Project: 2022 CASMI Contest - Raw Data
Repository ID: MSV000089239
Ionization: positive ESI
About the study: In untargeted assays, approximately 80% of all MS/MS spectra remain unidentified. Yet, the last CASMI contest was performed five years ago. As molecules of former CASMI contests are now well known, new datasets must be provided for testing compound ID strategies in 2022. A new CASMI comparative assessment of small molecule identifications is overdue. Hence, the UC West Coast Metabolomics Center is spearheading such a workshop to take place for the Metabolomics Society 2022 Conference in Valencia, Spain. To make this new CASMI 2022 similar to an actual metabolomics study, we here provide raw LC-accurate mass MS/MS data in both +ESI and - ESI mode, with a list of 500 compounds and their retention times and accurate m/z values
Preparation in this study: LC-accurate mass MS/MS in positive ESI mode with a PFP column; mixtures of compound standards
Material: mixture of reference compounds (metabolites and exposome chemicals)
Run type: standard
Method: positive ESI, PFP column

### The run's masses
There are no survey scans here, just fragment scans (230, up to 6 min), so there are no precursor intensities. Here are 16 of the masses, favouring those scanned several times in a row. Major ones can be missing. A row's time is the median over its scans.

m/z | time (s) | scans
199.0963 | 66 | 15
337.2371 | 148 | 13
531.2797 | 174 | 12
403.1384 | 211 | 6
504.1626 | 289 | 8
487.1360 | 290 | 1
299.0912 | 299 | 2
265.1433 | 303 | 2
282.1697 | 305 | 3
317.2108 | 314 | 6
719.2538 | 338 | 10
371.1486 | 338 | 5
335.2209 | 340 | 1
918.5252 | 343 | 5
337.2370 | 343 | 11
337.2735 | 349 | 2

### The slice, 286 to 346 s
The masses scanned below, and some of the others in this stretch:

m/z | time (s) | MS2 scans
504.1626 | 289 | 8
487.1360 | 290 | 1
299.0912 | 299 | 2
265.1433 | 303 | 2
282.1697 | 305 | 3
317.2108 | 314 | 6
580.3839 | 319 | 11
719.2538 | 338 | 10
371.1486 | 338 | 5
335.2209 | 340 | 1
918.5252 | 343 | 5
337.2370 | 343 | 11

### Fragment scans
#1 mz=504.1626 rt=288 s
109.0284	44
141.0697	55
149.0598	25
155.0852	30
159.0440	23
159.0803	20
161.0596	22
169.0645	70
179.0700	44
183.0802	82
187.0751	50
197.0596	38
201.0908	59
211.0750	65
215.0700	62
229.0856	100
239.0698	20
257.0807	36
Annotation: Ion C22H31ClNO10+, likely [M+NH4]+ of C22H27ClO10; structure open. Estimated probability 0.76.
Structure candidates for C22H27ClO10 [M+NH4]+, most likely first:
- 40% C=C1C(=O)OC2C1C(OC(=O)C(C)(O)CCl)C(OC(C)=O)C(C(=O)OC)=CCCC1(C)OC21
- 60% other
Peak assignments:
- 109.0284: C6H5O2+
- 141.0697: C11H9+
- 149.0598: C9H9O2+
- 155.0852: C12H11+
- 159.0440: C10H7O2+
- 159.0803: C11H11O+
- 161.0596: C10H9O2+
- 169.0645: C12H9O+
- 179.0700: C10H11O3+
- 183.0802: C13H11O+
- 187.0751: C12H11O2+
- 197.0596: C13H9O2+
- 201.0908: C13H13O2+
- 211.0750: C14H11O2+
- 215.0700: C13H11O3+
- 229.0856: C14H13O3+
- 239.0698: C15H11O3+
- 257.0807: C15H13O4+

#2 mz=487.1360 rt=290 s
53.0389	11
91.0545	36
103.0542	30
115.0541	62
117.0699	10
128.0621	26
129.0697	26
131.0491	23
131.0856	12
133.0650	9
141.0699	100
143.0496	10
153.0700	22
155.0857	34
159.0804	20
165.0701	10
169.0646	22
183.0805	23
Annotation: Elutes with scan 1, and the two masses fit one molecule, C22H27ClO10, as [M+NH4]+ there and [M+H]+ here. That would make the ion C22H28ClO10+.
Peak assignments:
- 53.0389: C4H5+
- 91.0545: C7H7+
- 103.0542: C8H7+
- 115.0541: C9H7+
- 117.0699: C9H9+
- 128.0621: C10H8+•
- 129.0697: C10H9+
- 131.0491: C9H7O+
- 131.0856: C10H11+
- 133.0650: C9H9O+
- 141.0699: C11H9+
- 143.0496: C10H7O+
- 153.0700: C12H9+
- 155.0857: C12H11+
- 159.0804: C11H11O+
- 165.0701: C13H9+
- 169.0646: C12H9O+
- 183.0805: C13H11O+

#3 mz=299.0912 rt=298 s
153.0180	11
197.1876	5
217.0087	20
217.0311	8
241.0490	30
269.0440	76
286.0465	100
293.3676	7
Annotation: Best ion formula, uncertain: C17H15O5+. Much of the strong signal is not assigned to this ion.

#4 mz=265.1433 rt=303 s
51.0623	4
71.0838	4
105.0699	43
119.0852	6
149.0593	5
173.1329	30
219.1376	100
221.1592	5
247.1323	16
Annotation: Ion formula C15H21O4+; adduct and structure open. Estimated probability 1.00.
Peak assignments:
- 105.0699: C8H9+
- 119.0852: C9H11+
- 149.0593: C9H9O2+
- 173.1329: C13H17+ (loss of C2H4O4)
- 219.1376: C14H19O2+ (loss of CH2O2)
- 247.1323: C15H19O3+ (loss of H2O)

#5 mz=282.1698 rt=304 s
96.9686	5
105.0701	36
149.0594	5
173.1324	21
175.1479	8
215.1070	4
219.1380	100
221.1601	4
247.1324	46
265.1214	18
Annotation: Ion C15H24NO4+, likely [M+NH4]+ of C15H20O4; structure open. Estimated probability 0.98.
Peak assignments:
- 105.0701: C8H9+
- 149.0594: C9H9O2+
- 173.1324: C13H17+
- 175.1479: C13H19+
- 215.1070: C14H15O2+
- 219.1380: C14H19O2+ (loss of CH5NO2)
- 247.1324: C15H19O3+ (loss of H2O + NH3)

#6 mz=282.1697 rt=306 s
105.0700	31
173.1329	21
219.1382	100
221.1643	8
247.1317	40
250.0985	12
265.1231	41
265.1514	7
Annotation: Ion C15H24NO4+, likely [M+NH4]+ of C15H20O4; structure open. Estimated probability 0.98.
Peak assignments:
- 105.0700: C8H9+
- 173.1329: C13H17+
- 219.1382: C14H19O2+ (loss of CH5NO2)

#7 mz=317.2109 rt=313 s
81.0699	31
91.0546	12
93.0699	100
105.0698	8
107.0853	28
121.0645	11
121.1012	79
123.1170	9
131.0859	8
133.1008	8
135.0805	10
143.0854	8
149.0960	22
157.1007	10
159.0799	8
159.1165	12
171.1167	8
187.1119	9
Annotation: Ion formula C20H29O3+; adduct and structure open. Estimated probability 1.00.
Structure candidates for C20H28O3 [M+H]+, most likely first:
- 10% hydroxyretinoate, CC(C=CC1=C(C)C(O)CCC1(C)C)=CC=CC(C)=CC(=O)O
- 10% CC=CCC1=C(C)C(C2(C(=O)O)C(C=C(C)C)C2(C)C)CC1=O
- 6% Cinerin i, CC=CCC1=C(C)C(OC(=O)C2C(C=C(C)C)C2(C)C)CC1=O
- 6% C=CC1(C)CC2CCC3C(C)(C(=O)O)CCCC3(C)C2=CC1=O
- 4% CC(C=CC1=C(C)C(=O)C(O)CC1(C)C)=CC=CC(C)=CCO
- 64% other
Peak assignments:
- 81.0699: C6H9+
- 91.0546: C7H7+
- 93.0699: C7H9+
- 105.0698: C8H9+
- 107.0853: C8H11+
- 121.0645: C8H9O+
- 121.1012: C9H13+
- 123.1170: C9H15+
- 131.0859: C10H11+
- 133.1008: C10H13+
- 135.0805: C9H11O+
- 143.0854: C11H11+
- 149.0960: C10H13O+
- 157.1007: C12H13+
- 159.0799: C11H11O+
- 159.1165: C12H15+
- 171.1167: C13H15+
- 187.1119: C13H15O+

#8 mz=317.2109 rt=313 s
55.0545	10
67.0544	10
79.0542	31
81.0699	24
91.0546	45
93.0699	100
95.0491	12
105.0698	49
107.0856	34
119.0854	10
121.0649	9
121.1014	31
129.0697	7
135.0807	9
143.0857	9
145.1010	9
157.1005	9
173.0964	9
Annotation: [M+H]+ of C20H28O3. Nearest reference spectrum 7-ethenyl-1,4a,7-trimethyl-6-oxo-2,3,4,8,8a,9,10,10a-octahydrophenanthrene-1-carboxylic acid, C=CC1(C)CC2CCC3C(C)(C(=O)O)CCCC3(C)C2=CC1=O; the fit is partial, so an isomer is as likely. The isomer 9-hydroxy-1,4a-dimethyl-7-propan-2-yl-2,3,4,9,10,10a-hexahydrophenanthrene-1-carboxylic acid (CC(C)c1ccc2c(c1)C(O)CC1C(C)(C(=O)O)CCCC21C) fits about as well.
Peak assignments:
- 55.0545: C4H7+
- 67.0544: C5H7+
- 79.0542: C6H7+
- 81.0699: C6H9+
- 91.0546: C7H7+
- 93.0699: C7H9+
- 95.0491: C6H7O+
- 105.0698: C8H9+
- 107.0856: C8H11+
- 119.0854: C9H11+
- 121.0649: C8H9O+
- 121.1014: C9H13+
- 129.0697: C10H9+
- 135.0807: C9H11O+
- 143.0857: C11H11+
- 145.1010: C11H13+
- 157.1005: C12H13+

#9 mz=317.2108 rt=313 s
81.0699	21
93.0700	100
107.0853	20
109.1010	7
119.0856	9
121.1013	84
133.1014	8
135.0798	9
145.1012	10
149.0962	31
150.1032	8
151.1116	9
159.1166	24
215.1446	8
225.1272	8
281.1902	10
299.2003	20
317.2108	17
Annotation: Ion formula C20H29O3+; adduct and structure open. Estimated probability 1.00.
Structure candidates for C20H28O3 [M+H]+, most likely first:
- 10% hydroxyretinoate, CC(C=CC1=C(C)C(O)CCC1(C)C)=CC=CC(C)=CC(=O)O
- 10% CC=CCC1=C(C)C(C2(C(=O)O)C(C=C(C)C)C2(C)C)CC1=O
- 6% Cinerin i, CC=CCC1=C(C)C(OC(=O)C2C(C=C(C)C)C2(C)C)CC1=O
- 6% C=CC1(C)CC2CCC3C(C)(C(=O)O)CCCC3(C)C2=CC1=O
- 4% CC(C=CC1=C(C)C(=O)C(O)CC1(C)C)=CC=CC(C)=CCO
- 64% other
Peak assignments:
- 81.0699: C6H9+
- 93.0700: C7H9+
- 107.0853: C8H11+
- 109.1010: C8H13+
- 119.0856: C9H11+
- 121.1013: C9H13+
- 133.1014: C10H13+
- 135.0798: C9H11O+
- 145.1012: C11H13+
- 149.0962: C10H13O+
- 151.1116: C10H15O+
- 159.1166: C12H15+
- 281.1902: C20H25O+ (loss of 2 H2O)
- 299.2003: C20H27O2+ (loss of H2O)
- 317.2108: precursor

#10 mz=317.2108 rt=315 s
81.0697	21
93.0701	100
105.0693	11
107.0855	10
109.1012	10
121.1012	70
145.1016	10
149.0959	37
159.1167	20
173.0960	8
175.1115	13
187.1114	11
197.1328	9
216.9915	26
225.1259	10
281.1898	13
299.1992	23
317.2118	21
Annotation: Ion formula C20H29O3+; adduct and structure open. Estimated probability 1.00.
Peak assignments:
- 81.0697: C6H9+
- 93.0701: C7H9+
- 105.0693: C8H9+
- 107.0855: C8H11+
- 109.1012: C8H13+
- 121.1012: C9H13+
- 145.1016: C11H13+
- 149.0959: C10H13O+
- 159.1167: C12H15+
- 173.0960: C12H13O+
- 175.1115: C12H15O+
- 187.1114: C13H15O+
- 197.1328: C15H17+
- 281.1898: C20H25O+ (loss of 2 H2O)
- 317.2118: precursor

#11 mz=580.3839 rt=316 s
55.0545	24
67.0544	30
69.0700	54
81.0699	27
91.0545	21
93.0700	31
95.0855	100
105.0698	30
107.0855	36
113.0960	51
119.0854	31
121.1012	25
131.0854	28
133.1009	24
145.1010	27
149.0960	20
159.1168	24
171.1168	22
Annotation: Level 2: Hemslecin A | C32H50O8 | [M+NH4]+ | CC(=O)OC(C)(C)CCC(=O)C(C)(O)C1C(O)CC2(C)C3CC=C4C(CC(O)C(O)C4(C)C)C3(C)C(=O)CC12C.
Peak assignments:
- 55.0545: C4H7+
- 67.0544: C5H7+
- 69.0700: C5H9+
- 81.0699: C6H9+
- 91.0545: C7H7+
- 93.0700: C7H9+
- 95.0855: C7H11+
- 105.0698: C8H9+
- 107.0855: C8H11+
- 113.0960: C7H13O+
- 119.0854: C9H11+
- 121.1012: C9H13+
- 131.0854: C10H11+
- 133.1009: C10H13+
- 145.1010: C11H13+
- 149.0960: C10H13O+
- 159.1168: C12H15+
- 171.1168: C13H15+

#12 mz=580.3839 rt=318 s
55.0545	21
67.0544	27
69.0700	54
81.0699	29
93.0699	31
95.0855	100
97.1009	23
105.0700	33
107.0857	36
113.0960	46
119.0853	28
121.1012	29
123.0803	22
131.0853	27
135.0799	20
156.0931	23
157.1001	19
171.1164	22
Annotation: [M+NH4]+ of Hemslecin A (C32H50O8); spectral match. C12CC=C3C(CC(O)C(O)C3(C)C)C1(C)C(=O)CC1(C)C(C(C)(O)C(=O)CCC(C)(C)OC(C)=O)C(O)CC21C.
Peak assignments:
- 55.0545: C4H7+
- 67.0544: C5H7+
- 69.0700: C5H9+
- 81.0699: C6H9+
- 93.0699: C7H9+
- 95.0855: C7H11+
- 97.1009: C7H13+
- 105.0700: C8H9+
- 107.0857: C8H11+
- 113.0960: C7H13O+
- 119.0853: C9H11+
- 121.1012: C9H13+
- 123.0803: C8H11O+
- 131.0853: C10H11+
- 135.0799: C9H11O+
- 156.0931: C12H12+•
- 157.1001: C12H13+
- 171.1164: C13H15+

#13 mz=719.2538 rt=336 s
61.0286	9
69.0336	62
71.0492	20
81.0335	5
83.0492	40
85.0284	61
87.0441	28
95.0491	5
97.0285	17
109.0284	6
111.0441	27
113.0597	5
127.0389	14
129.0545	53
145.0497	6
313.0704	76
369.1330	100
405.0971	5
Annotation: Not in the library, but it fragments like Sagittatoside A (COc1ccc(-c2oc3c(CC=C(C)C)c(O)cc(O)c3c(=O)c2OC2OC(C)C(O)C(O)C2OC2OC(CO)C(O)C(O)C2O)cc1) offset by +42.0106 = +C2H2O. Ion C35H43O16+, neutral C35H42O16. Probably an acetyl group added; the site is not known. The link is tentative.
Peak assignments:
- 61.0286: C2H5O2+
- 69.0336: C4H5O+
- 71.0492: C4H7O+
- 81.0335: C5H5O+
- 83.0492: C5H7O+
- 85.0284: C4H5O2+
- 87.0441: C4H7O2+
- 95.0491: C6H7O+
- 97.0285: C5H5O2+
- 109.0284: C6H5O2+
- 111.0441: C6H7O2+
- 113.0597: C6H9O2+
- 127.0389: C6H7O3+
- 129.0545: C6H9O3+
- 145.0497: C6H9O4+
- 313.0704: C17H13O6+
- 369.1330: C21H21O6+

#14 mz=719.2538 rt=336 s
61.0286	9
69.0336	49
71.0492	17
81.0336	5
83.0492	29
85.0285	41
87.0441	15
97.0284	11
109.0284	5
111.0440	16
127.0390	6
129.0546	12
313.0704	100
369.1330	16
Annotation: Ion formula C35H43O16+; adduct and structure open. Estimated probability 0.99.
Peak assignments:
- 61.0286: C2H5O2+
- 69.0336: C4H5O+
- 71.0492: C4H7O+
- 81.0336: C5H5O+
- 83.0492: C5H7O+
- 85.0285: C4H5O2+
- 87.0441: C4H7O2+
- 97.0284: C5H5O2+
- 109.0284: C6H5O2+
- 111.0440: C6H7O2+
- 127.0390: C6H7O3+
- 129.0546: C6H9O3+
- 313.0704: C17H13O6+
- 369.1330: C21H21O6+

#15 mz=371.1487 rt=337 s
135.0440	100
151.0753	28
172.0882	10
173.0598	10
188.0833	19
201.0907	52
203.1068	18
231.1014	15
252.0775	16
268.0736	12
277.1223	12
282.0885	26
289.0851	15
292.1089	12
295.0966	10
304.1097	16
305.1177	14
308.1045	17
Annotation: [M+H]+ of C21H22O6; best candidate, uncertain: Planinin, COc1ccc(C2OCC3C(c4ccc5c(c4)OCO5)OCC23)cc1OC. Estimated probability 0.65.
Structure candidates for C21H22O6 [M+H]+, most likely first:
- 65% Planinin, COc1ccc(C2OCC3C(c4ccc5c(c4)OCO5)OCC23)cc1OC
- 35% other
Peak assignments:
- 135.0440: C8H7O2+
- 151.0753: C9H11O2+
- 172.0882: C12H12O+•
- 173.0598: C11H9O2+
- 188.0833: C12H12O2+•
- 201.0907: C13H13O2+
- 203.1068: C13H15O2+
- 231.1014: C14H15O3+
- 252.0775: C16H12O3+•
- 268.0736: C16H12O4+•
- 277.1223: C19H17O2+ (loss of C2H6O4)
- 282.0885: C17H14O4+•
- 289.0851: C19H13O3+
- 292.1089: C19H16O3+•
- 295.0966: C18H15O4+ (loss of C3H8O2)
- 304.1097: C20H16O3+•
- 305.1177: C20H17O3+
- 308.1045: C19H16O4+•

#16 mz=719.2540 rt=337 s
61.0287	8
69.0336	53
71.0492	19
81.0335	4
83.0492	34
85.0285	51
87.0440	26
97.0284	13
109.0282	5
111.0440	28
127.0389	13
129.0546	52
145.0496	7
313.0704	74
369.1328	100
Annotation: Level 3: related to the [M+H]+ ion of Sagittatoside A, COc1ccc(-c2oc3c(CC=C(C)C)c(O)cc(O)c3c(=O)c2OC2OC(C)C(O)C(O)C2OC2OC(CO)C(O)C(O)C2O)cc1, with +C2H2O (+42.0106 Da). That gives C35H42O16 ([M+H]+). Most simply an acetyl group added, position undetermined. Treat the relationship as a lead only.
Peak assignments:
- 61.0287: C2H5O2+
- 69.0336: C4H5O+
- 71.0492: C4H7O+
- 81.0335: C5H5O+
- 83.0492: C5H7O+
- 85.0285: C4H5O2+
- 87.0440: C4H7O2+
- 97.0284: C5H5O2+
- 109.0282: C6H5O2+
- 111.0440: C6H7O2+
- 127.0389: C6H7O3+
- 129.0546: C6H9O3+
- 145.0496: C6H9O4+
- 313.0704: C17H13O6+
- 369.1328: C21H21O6+

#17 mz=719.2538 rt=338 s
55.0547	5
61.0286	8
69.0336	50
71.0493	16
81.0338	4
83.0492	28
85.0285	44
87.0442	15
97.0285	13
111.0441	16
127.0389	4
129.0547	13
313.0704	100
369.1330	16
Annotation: Ion formula C35H43O16+; adduct and structure open. Estimated probability 0.99.
Peak assignments:
- 55.0547: C4H7+
- 61.0286: C2H5O2+
- 69.0336: C4H5O+
- 71.0493: C4H7O+
- 81.0338: C5H5O+
- 83.0492: C5H7O+
- 85.0285: C4H5O2+
- 87.0442: C4H7O2+
- 97.0285: C5H5O2+
- 111.0441: C6H7O2+
- 127.0389: C6H7O3+
- 129.0547: C6H9O3+
- 313.0704: C17H13O6+
- 369.1330: C21H21O6+

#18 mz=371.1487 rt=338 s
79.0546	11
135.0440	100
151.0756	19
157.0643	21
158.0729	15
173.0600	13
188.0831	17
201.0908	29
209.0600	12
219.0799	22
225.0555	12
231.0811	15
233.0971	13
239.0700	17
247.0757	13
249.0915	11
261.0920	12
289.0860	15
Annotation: Ion C21H23O6+, likely [M+H]+ of C21H22O6; structure open. Estimated probability 0.94.
Structure candidates for C21H22O6 [M+H]+, most likely first:
- 44% Planinin, COc1ccc(C2OCC3C(c4ccc5c(c4)OCO5)OCC23)cc1OC
- 3% Kusunokinin, COc1ccc(CC2COC(=O)C2Cc2ccc3c(c2)OCO3)cc1OC
- 53% other
Peak assignments:
- 79.0546: C6H7+
- 135.0440: C8H7O2+
- 151.0756: C9H11O2+
- 157.0643: C11H9O+
- 158.0729: C11H10O+•
- 173.0600: C11H9O2+
- 188.0831: C12H12O2+•
- 201.0908: C13H13O2+
- 209.0600: C14H9O2+
- 219.0799: C16H11O+
- 239.0700: C15H11O3+
- 249.0915: C17H13O2+
- 289.0860: C19H13O3+

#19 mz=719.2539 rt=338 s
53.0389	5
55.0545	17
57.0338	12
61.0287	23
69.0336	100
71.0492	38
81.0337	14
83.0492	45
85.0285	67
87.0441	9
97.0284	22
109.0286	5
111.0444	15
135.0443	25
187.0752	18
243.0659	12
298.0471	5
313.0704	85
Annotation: Ion formula C35H43O16+; adduct and structure open. Estimated probability 0.99.
Peak assignments:
- 53.0389: C4H5+
- 55.0545: C4H7+
- 57.0338: C3H5O+
- 61.0287: C2H5O2+
- 69.0336: C4H5O+
- 71.0492: C4H7O+
- 81.0337: C5H5O+
- 83.0492: C5H7O+
- 85.0285: C4H5O2+
- 87.0441: C4H7O2+
- 97.0284: C5H5O2+
- 109.0286: C6H5O2+
- 111.0444: C6H7O2+
- 135.0443: C8H7O2+
- 187.0752: C12H11O2+
- 243.0659: C14H11O4+
- 313.0704: C17H13O6+

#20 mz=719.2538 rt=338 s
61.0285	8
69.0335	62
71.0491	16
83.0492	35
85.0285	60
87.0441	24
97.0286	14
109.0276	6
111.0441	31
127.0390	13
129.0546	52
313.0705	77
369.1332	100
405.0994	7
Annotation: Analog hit: Sagittatoside A | COc1ccc(-c2oc3c(CC=C(C)C)c(O)cc(O)c3c(=O)c2OC2OC(C)C(O)C(O)C2OC2OC(CO)C(O)C(O)C2O)cc1 | [M+H]+ | delta +42.0106 | +C2H2O. Likely C35H42O16, observed as [M+H]+. Probably an acetyl group added; the site is not known. The link is tentative.
Peak assignments:
- 61.0285: C2H5O2+
- 69.0335: C4H5O+
- 71.0491: C4H7O+
- 83.0492: C5H7O+
- 85.0285: C4H5O2+
- 87.0441: C4H7O2+
- 97.0286: C5H5O2+
- 109.0276: C6H5O2+
- 111.0441: C6H7O2+
- 127.0390: C6H7O3+
- 129.0546: C6H9O3+
- 313.0705: C17H13O6+
- 369.1332: C21H21O6+

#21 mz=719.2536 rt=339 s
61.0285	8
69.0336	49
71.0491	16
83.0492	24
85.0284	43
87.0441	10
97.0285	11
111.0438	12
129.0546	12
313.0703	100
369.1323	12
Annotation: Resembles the [M+H]+ spectrum of Sagittatoside A (COc1ccc(-c2oc3c(CC=C(C)C)c(O)cc(O)c3c(=O)c2OC2OC(C)C(O)C(O)C2OC2OC(CO)C(O)C(O)C2O)cc1, m/z 677.2440); the precursor differs by +C2H2O. Likely C35H42O16, observed as [M+H]+. The link is tentative.
Peak assignments:
- 61.0285: C2H5O2+
- 69.0336: C4H5O+
- 71.0491: C4H7O+
- 83.0492: C5H7O+
- 85.0284: C4H5O2+
- 87.0441: C4H7O2+
- 97.0285: C5H5O2+
- 111.0438: C6H7O2+
- 129.0546: C6H9O3+
- 313.0703: C17H13O6+
- 369.1323: C21H21O6+

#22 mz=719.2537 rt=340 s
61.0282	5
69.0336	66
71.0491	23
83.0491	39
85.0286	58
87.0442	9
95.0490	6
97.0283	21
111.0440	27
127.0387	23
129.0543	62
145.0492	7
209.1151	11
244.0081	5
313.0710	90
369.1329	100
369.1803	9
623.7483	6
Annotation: Ion C35H43O16+, likely [M+H]+ of C35H42O16; structure open. Estimated probability 0.98.
Structure candidates for C35H42O16 [M+H]+, most likely first:
- 9% Epimedokoreanoside II, COc1ccc(-c2oc3c(CC=C(C)C)c(O)cc(O)c3c(=O)c2OC2OC(C)C(OC(C)=O)C(OC3OC(CO)C(O)C(O)C3O)C2O)cc1
- 8% Sagittatoside C, COc1ccc(-c2oc3c(CC=C(C)C)c(O)cc(O)c3c(=O)c2OC2OC(C)C(O)C(OC(C)=O)C2OC2OC(CO)C(O)C(O)C2O)cc1
- 83% other
Peak assignments:
- 61.0282: C2H5O2+
- 69.0336: C4H5O+
- 71.0491: C4H7O+
- 83.0491: C5H7O+
- 85.0286: C4H5O2+
- 87.0442: C4H7O2+
- 95.0490: C6H7O+
- 97.0283: C5H5O2+
- 111.0440: C6H7O2+
- 127.0387: C6H7O3+
- 129.0543: C6H9O3+
- 145.0492: C6H9O4+
- 313.0710: C17H13O6+
- 369.1329: C21H21O6+

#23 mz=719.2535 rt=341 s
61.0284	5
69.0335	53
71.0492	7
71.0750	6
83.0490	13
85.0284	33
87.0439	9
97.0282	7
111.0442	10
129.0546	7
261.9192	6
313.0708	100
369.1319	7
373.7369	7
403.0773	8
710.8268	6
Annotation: Ion C35H43O16+, likely [M+H]+ of C35H42O16; structure open. Estimated probability 0.97.
Structure candidates for C35H42O16 [M+H]+, most likely first:
- 9% Epimedokoreanoside II, COc1ccc(-c2oc3c(CC=C(C)C)c(O)cc(O)c3c(=O)c2OC2OC(C)C(OC(C)=O)C(OC3OC(CO)C(O)C(O)C3O)C2O)cc1
- 8% Sagittatoside C, COc1ccc(-c2oc3c(CC=C(C)C)c(O)cc(O)c3c(=O)c2OC2OC(C)C(O)C(OC(C)=O)C2OC2OC(CO)C(O)C(O)C2O)cc1
- 83% other
Peak assignments:
- 61.0284: C2H5O2+
- 69.0335: C4H5O+
- 71.0492: C4H7O+
- 83.0490: C5H7O+
- 85.0284: C4H5O2+
- 87.0439: C4H7O2+
- 97.0282: C5H5O2+
- 111.0442: C6H7O2+
- 129.0546: C6H9O3+
- 313.0708: C17H13O6+
- 369.1319: C21H21O6+

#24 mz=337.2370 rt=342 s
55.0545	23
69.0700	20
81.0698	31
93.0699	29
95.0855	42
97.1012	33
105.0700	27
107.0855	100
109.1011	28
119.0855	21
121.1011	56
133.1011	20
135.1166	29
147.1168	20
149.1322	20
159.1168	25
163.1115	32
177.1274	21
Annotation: Ion formula C20H33O4+; adduct and structure open. Estimated probability 1.00.
Peak assignments:
- 55.0545: C4H7+
- 69.0700: C5H9+
- 81.0698: C6H9+
- 93.0699: C7H9+
- 95.0855: C7H11+
- 97.1012: C7H13+
- 105.0700: C8H9+
- 107.0855: C8H11+
- 109.1011: C8H13+
- 119.0855: C9H11+
- 121.1011: C9H13+
- 133.1011: C10H13+
- 135.1166: C10H15+
- 147.1168: C11H15+
- 149.1322: C11H17+
- 159.1168: C12H15+
- 163.1115: C11H15O+
- 177.1274: C12H17O+

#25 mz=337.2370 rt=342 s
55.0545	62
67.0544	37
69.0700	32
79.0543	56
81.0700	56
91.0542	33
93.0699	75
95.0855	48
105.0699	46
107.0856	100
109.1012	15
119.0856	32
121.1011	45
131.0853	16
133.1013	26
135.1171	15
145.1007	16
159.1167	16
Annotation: Ion C20H33O4+, likely [M+H]+ of C20H32O4; structure open. Estimated probability 0.81.
Peak assignments:
- 55.0545: C4H7+
- 67.0544: C5H7+
- 69.0700: C5H9+
- 79.0543: C6H7+
- 81.0700: C6H9+
- 91.0542: C7H7+
- 93.0699: C7H9+
- 95.0855: C7H11+
- 105.0699: C8H9+
- 107.0856: C8H11+
- 109.1012: C8H13+
- 119.0856: C9H11+
- 121.1011: C9H13+
- 131.0853: C10H11+
- 133.1013: C10H13+
- 135.1171: C10H15+
- 145.1007: C11H13+
- 159.1167: C12H15+

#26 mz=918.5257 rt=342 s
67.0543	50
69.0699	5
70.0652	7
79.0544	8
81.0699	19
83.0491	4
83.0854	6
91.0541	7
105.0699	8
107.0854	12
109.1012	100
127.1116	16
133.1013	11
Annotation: Ion C42H80NO20+, likely [M+NH4]+ of C42H76O20; structure open. Estimated probability 0.93.
Structure candidates for C42H76O20 [M+NH4]+, most likely first:
- 20% CCCCCC(O)CC(O)CC(=O)OC(CCCCC)CC(CC(=O)OC(CCCCC)CC(CC(=O)O)OC1OC(CO)C(O)C(O)C1O)OC1OC(CO)C(O)C(O)C1O
- 80% other
Peak assignments:
- 67.0543: C5H7+
- 69.0699: C5H9+
- 79.0544: C6H7+
- 81.0699: C6H9+
- 83.0491: C5H7O+
- 83.0854: C6H11+
- 91.0541: C7H7+
- 105.0699: C8H9+
- 107.0854: C8H11+
- 109.1012: C8H13+
- 127.1116: C8H15O+
- 133.1013: C10H13+

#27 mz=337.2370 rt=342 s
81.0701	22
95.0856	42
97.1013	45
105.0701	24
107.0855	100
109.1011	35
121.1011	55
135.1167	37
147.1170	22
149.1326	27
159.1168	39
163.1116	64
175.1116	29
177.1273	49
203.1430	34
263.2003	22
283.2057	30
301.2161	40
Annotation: Ion formula C20H33O4+; adduct and structure open. Estimated probability 1.00.
Peak assignments:
- 81.0701: C6H9+
- 95.0856: C7H11+
- 97.1013: C7H13+
- 105.0701: C8H9+
- 107.0855: C8H11+
- 109.1011: C8H13+
- 121.1011: C9H13+
- 135.1167: C10H15+
- 147.1170: C11H15+
- 149.1326: C11H17+
- 159.1168: C12H15+
- 163.1116: C11H15O+
- 175.1116: C12H15O+
- 177.1273: C12H17O+
- 203.1430: C14H19O+
- 263.2003: C17H27O2+ (loss of C3H6O2)
- 283.2057: C20H27O+ (loss of 3 H2O)
- 301.2161: C20H29O2+ (loss of 2 H2O)

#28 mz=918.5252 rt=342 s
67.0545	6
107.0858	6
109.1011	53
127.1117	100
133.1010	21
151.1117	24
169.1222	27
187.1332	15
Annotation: Ion C42H80NO20+, likely [M+NH4]+ of C42H76O20; structure open. Estimated probability 0.94.
Structure candidates for C42H76O20 [M+NH4]+, most likely first:
- 21% CCCCCC(O)CC(O)CC(=O)OC(CCCCC)CC(CC(=O)OC(CCCCC)CC(CC(=O)O)OC1OC(CO)C(O)C(O)C1O)OC1OC(CO)C(O)C(O)C1O
- 79% other
Peak assignments:
- 67.0545: C5H7+
- 107.0858: C8H11+
- 109.1011: C8H13+
- 127.1117: C8H15O+
- 133.1010: C10H13+
- 151.1117: C10H15O+
- 169.1222: C10H17O2+
- 187.1332: C10H19O3+

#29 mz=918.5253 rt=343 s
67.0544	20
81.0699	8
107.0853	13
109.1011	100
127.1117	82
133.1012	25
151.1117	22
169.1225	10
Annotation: Ion C42H80NO20+, likely [M+NH4]+ of C42H76O20; structure open. Estimated probability 0.95.
Structure candidates for C42H76O20 [M+NH4]+, most likely first:
- 21% CCCCCC(O)CC(O)CC(=O)OC(CCCCC)CC(CC(=O)OC(CCCCC)CC(CC(=O)O)OC1OC(CO)C(O)C(O)C1O)OC1OC(CO)C(O)C(O)C1O
- 79% other
Peak assignments:
- 67.0544: C5H7+
- 81.0699: C6H9+
- 107.0853: C8H11+
- 109.1011: C8H13+
- 127.1117: C8H15O+
- 133.1012: C10H13+
- 151.1117: C10H15O+
- 169.1225: C10H17O2+

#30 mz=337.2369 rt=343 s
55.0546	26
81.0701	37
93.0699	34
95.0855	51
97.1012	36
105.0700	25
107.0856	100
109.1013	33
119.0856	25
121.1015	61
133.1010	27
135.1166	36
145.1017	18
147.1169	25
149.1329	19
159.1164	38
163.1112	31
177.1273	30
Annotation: Ion formula C20H33O4+; adduct and structure open. Estimated probability 1.00.
Peak assignments:
- 55.0546: C4H7+
- 81.0701: C6H9+
- 93.0699: C7H9+
- 95.0855: C7H11+
- 97.1012: C7H13+
- 105.0700: C8H9+
- 107.0856: C8H11+
- 109.1013: C8H13+
- 119.0856: C9H11+
- 121.1015: C9H13+
- 133.1010: C10H13+
- 135.1166: C10H15+
- 145.1017: C11H13+
- 147.1169: C11H15+
- 149.1329: C11H17+
- 159.1164: C12H15+
- 163.1112: C11H15O+
- 177.1273: C12H17O+

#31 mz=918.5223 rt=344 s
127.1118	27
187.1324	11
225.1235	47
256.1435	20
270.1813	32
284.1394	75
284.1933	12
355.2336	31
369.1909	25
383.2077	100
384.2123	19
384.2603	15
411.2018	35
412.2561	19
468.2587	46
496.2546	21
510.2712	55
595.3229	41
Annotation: Best ion formula, uncertain: C42H80NO20+. This scan alone may not settle the call.

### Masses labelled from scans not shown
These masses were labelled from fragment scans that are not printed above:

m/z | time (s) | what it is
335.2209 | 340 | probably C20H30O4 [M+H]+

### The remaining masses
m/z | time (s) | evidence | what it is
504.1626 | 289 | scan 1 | probably C22H27ClO10 [M+NH4]+
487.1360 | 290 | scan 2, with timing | probably [M+H]+ of the molecule that gives 504.1626 (C22H27ClO10)
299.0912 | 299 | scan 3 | tentatively C17H15O5+ (the spectrum may be mixed)
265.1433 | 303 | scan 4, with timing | probably [M+H]+ of the molecule that gives 282.1697 (C15H20O4)
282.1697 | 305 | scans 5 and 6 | probably C15H20O4 [M+NH4]+
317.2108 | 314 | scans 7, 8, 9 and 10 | tentatively 7-ethenyl-1,4a,7-trimethyl-6-oxo-2,3,4,8,8a,9,10,10a-octahydrophenanthrene-1-carboxylic acid or an isomer, C20H28O3 [M+H]+
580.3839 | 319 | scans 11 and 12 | putatively Hemslecin A, C32H50O8 [M+NH4]+
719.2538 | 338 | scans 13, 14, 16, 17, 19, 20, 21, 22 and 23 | probably C35H42O16 [M+H]+
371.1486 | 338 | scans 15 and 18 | tentatively Planinin, C21H22O6 [M+H]+
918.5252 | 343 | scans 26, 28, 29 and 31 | probably C42H76O20 [M+NH4]+
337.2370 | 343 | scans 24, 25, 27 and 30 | probably C20H32O4 [M+H]+

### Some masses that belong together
- At 289 s, 2 masses probably come from one molecule, C22H27ClO10: 504.1626 [M+NH4]+ and 487.1360 [M+H]+.
- At 305 s, 2 masses probably come from one molecule, C15H20O4: 282.1697 [M+NH4]+ and 265.1433 [M+H]+.